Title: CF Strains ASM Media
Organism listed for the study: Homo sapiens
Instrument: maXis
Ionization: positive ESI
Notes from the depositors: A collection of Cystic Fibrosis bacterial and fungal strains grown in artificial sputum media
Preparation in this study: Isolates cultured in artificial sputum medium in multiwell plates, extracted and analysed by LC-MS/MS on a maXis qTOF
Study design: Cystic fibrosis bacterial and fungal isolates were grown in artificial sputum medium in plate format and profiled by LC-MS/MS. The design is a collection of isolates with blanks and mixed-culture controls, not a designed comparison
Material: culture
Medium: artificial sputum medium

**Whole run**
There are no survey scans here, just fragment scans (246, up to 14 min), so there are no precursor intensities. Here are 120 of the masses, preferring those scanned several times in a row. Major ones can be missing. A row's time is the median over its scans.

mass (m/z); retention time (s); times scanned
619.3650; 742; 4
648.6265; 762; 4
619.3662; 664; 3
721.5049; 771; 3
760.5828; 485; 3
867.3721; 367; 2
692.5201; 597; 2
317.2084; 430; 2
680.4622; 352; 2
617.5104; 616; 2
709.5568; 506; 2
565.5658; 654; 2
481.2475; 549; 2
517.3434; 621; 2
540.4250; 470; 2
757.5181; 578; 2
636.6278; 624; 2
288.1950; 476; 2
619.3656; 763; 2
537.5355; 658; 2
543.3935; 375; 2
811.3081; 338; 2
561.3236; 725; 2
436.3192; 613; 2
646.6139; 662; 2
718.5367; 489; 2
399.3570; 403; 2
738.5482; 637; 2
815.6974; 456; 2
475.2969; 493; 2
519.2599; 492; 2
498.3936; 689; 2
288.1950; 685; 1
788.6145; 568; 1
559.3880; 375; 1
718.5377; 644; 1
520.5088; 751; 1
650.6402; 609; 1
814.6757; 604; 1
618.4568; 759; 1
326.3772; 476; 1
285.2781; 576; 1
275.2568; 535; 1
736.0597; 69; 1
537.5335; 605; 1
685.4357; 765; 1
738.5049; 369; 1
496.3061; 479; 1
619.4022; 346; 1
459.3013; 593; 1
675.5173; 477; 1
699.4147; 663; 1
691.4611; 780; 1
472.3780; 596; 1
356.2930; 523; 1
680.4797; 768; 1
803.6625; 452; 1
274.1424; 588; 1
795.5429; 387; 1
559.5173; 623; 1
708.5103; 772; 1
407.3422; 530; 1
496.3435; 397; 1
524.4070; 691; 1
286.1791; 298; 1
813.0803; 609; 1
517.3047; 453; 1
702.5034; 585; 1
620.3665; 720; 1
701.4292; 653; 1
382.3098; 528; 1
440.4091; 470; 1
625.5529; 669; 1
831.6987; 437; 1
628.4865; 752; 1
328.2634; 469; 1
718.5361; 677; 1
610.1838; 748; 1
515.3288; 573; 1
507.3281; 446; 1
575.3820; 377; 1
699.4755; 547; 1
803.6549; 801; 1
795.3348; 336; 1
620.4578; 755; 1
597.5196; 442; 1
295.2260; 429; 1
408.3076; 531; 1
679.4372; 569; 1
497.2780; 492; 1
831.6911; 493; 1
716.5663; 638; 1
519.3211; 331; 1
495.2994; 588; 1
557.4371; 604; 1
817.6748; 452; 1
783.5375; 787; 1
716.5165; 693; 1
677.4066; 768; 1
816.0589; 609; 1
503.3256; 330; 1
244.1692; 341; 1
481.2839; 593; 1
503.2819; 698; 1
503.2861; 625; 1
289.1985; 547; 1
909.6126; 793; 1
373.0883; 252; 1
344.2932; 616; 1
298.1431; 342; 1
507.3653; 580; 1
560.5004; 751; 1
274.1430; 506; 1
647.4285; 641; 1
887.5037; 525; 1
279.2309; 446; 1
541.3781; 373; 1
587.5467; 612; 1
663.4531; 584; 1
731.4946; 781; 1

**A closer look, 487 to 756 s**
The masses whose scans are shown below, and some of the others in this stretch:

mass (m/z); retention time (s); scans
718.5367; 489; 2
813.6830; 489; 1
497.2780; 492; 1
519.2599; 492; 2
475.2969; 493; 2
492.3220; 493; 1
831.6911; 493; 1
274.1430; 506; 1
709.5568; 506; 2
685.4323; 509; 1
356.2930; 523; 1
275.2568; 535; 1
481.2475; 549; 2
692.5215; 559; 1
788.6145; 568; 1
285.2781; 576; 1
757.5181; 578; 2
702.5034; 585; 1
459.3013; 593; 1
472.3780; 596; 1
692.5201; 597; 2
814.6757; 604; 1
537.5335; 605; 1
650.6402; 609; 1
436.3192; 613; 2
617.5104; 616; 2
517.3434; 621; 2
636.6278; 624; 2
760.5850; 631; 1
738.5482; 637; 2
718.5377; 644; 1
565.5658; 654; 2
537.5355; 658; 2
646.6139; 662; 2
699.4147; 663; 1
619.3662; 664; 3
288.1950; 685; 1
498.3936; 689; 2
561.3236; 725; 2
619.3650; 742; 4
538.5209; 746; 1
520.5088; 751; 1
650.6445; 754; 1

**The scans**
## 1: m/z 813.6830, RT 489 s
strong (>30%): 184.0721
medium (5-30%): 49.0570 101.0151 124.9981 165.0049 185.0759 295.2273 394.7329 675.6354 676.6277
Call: Lipid: SM 42:2;O2 (C47H93N2O6P, [M+H]+).
Fragment ions:
  124.9981 C4HN2O3+
  165.0049 C3H6N2O4P+
  184.0721 C5H15NO4P+
  295.2273 C18H31O3+

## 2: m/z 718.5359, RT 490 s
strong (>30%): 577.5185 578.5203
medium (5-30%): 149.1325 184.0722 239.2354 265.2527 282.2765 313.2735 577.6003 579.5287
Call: The ion is C39H77NO8P+. Confidence 1.00.
Fragment ions:
  149.1325 C11H17+
  184.0722 C5H15NO4P+
  239.2354 C16H31O+
  265.2527 C18H33O+
  313.2735 C19H37O3+
  577.5185 C37H69O4+ (C2H8NO4P lost)

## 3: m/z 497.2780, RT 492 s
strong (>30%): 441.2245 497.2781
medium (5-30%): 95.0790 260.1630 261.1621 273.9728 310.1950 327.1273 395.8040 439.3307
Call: Best ion formula, uncertain: C28H43NaO4P+. Another ion of the same compound would help confirm this. Some main peaks are unassigned, so the spectrum may be mixed.

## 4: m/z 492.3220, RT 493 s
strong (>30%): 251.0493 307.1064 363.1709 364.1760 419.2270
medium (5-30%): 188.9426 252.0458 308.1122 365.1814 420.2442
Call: Best ion formula, uncertain: C28H47NO4P+. Another ion of the same compound would help confirm this.

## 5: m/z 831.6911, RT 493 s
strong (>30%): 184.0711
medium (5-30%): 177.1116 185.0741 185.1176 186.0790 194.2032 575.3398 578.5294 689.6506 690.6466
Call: Best ion formula, uncertain: C47H96N2O7P+.

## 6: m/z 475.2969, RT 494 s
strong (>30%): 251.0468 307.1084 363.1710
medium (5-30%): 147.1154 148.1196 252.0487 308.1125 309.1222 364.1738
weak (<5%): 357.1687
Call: Ion C28H44O4P+, likely [M+H]+ of C28H43O4P; structure open. This scan alone may not settle the call. Confidence 0.71.
Fragment ions:
  251.0468 C12H12O4P+
  307.1084 C16H20O4P+ (C12H24 lost)
  363.1710 C20H28O4P+ (C8H16 lost)
Possible structures for C28H43O4P [M+H]+ (probability):
  CC(C)(C)CC(C)(C)c1ccc(OP(=O)(O)Oc2ccc(C(C)(C)CC(C)(C)C)cc2)cc1 15%
  bis(2,4-ditert-butylphenyl) hydrogen phosphate, CC(C)(C)c1ccc(OP(=O)(O)Oc2ccc(C(C)(C)C)cc2C(C)(C)C)c(C(C)(C)C)c1 5%
  not listed 80%

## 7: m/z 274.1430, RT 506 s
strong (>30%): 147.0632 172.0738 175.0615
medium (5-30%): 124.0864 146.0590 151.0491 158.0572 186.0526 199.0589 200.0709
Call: Ion C16H20NO3+, likely [M+H]+ of C16H19NO3; structure open. Some main peaks are unassigned, so the spectrum may be mixed.

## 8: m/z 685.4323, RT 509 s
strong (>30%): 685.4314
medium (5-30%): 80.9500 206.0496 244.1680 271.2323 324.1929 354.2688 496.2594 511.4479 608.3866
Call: Best ion formula, uncertain: C42H63NaO4P+. Another ion of the same compound would help confirm this.

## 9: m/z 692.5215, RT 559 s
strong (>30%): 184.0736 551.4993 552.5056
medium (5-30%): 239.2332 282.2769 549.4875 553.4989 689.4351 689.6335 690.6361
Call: The ion is C37H75NO8P+. Confidence 0.99. Class: Glycerophospholipids.
Fragment ions:
  184.0736 C5H15NO4P+
  282.2769 C18H36NO+
  549.4875 C35H65O4+

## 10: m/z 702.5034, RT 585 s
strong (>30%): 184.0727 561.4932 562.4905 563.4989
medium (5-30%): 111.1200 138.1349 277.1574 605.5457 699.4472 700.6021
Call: Fragments are those of a phosphatidylcholine. Mass fits PC 30:2, C38H72NO8P, as [M+H]+.
Fragment ions:
  184.0727 C5H15NO4P+

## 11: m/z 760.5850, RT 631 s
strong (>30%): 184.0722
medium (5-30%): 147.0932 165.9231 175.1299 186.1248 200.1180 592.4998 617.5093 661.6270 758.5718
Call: Level 3: PC 34:1 | C42H82NO8P | [M+H]+.
Fragment ions:
  184.0722 C5H15NO4P+

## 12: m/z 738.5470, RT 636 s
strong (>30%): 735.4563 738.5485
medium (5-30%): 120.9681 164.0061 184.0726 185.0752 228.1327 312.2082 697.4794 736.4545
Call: [M+H]+ of PC O-34:5, C42H76NO7P (rule-based lipid annotation).
Fragment ions:
  120.9681 C2H2O4P+
  184.0726 C5H15NO4P+
  738.5485 precursor

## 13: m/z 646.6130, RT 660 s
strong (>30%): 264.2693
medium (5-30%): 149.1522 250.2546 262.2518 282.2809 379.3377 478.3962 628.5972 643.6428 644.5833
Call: The fragments point to ceramide: Cer 18:1;O2/24:2, C42H79NO3, [M+H]+. Double-bond positions are not determined.
Fragment ions:
  250.2546 C17H32N+
  262.2518 C18H32N+
  264.2693 C18H34N+
  282.2809 C18H36NO+

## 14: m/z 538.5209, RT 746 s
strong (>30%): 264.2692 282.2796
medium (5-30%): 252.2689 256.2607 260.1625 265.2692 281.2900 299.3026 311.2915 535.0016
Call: The fragments point to ceramide: Cer 18:1;O2/16:0, C34H67NO3, [M+H]+.
Fragment ions:
  252.2689 C17H34N+
  264.2692 C18H34N+
  282.2796 C18H36NO+

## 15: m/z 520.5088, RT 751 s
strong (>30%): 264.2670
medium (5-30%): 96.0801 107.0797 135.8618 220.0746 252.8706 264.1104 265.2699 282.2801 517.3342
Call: Elutes with scan 14, and together they fit one molecule, C34H67NO3, as [M+H]+ there and [M+H-H2O]+ here. [M+H-H2O]+ of Cer 18:1;O2/16:0, C34H67NO3 (rule-based lipid annotation).
Fragment ions:
  96.0801 C6H10N+
  264.2670 C18H34N+
  282.2801 C18H36NO+

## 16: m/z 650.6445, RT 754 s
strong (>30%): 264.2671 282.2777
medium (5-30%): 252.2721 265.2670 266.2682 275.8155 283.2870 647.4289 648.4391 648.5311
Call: ceramide; Cer 18:1;O2/24:0; C42H83NO3; [M+H]+.
Fragment ions:
  264.2671 C18H34N+
  282.2777 C18H36NO+

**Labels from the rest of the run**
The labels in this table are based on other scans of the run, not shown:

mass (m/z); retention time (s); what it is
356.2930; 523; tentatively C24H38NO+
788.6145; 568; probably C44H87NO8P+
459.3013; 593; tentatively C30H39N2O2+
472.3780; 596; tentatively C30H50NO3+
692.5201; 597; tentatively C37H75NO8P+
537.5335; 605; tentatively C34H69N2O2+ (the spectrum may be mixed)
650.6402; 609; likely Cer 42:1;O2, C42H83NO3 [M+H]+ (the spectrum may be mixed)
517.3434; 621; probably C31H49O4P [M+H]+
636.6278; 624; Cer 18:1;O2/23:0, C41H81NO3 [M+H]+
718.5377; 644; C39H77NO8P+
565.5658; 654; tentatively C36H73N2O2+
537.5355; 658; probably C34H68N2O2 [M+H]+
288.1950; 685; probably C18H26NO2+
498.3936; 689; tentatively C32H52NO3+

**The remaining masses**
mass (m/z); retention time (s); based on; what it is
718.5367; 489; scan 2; C39H77NO8P+
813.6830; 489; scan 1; SM 42:2;O2, C47H93N2O6P [M+H]+
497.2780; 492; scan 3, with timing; probably [M+Na]+ of the molecule that gives 475.2969 (C28H43O4P)
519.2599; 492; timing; probably [M+2Na-H]+ of the molecule that gives 475.2969 (C28H43O4P)
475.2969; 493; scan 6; probably C28H43O4P [M+H]+
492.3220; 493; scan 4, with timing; probably [M+NH4]+ of the molecule that gives 475.2969 (C28H43O4P)
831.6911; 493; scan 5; tentatively C47H96N2O7P+
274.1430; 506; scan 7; probably C16H19NO3 [M+H]+ (the spectrum may be mixed)
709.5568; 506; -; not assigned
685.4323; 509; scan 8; tentatively C42H63NaO4P+
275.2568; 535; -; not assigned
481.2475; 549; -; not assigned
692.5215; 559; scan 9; C37H75NO8P+
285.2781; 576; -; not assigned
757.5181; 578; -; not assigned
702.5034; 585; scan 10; PC 30:2, C38H72NO8P [M+H]+
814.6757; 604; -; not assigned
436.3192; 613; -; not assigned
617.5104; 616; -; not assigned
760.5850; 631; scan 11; PC 34:1, C42H82NO8P [M+H]+
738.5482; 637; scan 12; PC O-34:5, C42H76NO7P [M+H]+
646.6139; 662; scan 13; Cer 18:1;O2/24:2, C42H79NO3 [M+H]+
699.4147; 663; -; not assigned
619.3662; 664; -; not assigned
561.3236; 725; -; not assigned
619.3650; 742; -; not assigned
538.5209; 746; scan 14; Cer 18:1;O2/16:0, C34H67NO3 [M+H]+
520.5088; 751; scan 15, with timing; probably [M+H-H2O]+ of the molecule that gives 538.5209 (Cer 18:1;O2/16:0)
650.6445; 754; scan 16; Cer 18:1;O2/24:0, C42H83NO3 [M+H]+

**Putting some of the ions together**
- At 493 s, 4 masses probably come from one molecule, C28H43O4P: 475.2969 [M+H]+, 497.2780 [M+Na]+, 492.3220 [M+NH4]+ and 519.2599 [M+2Na-H]+.
- At 746 s, 2 masses probably come from one molecule, Cer 18:1;O2/16:0 (C34H67NO3): 538.5209 [M+H]+ and 520.5088 [M+H-H2O]+.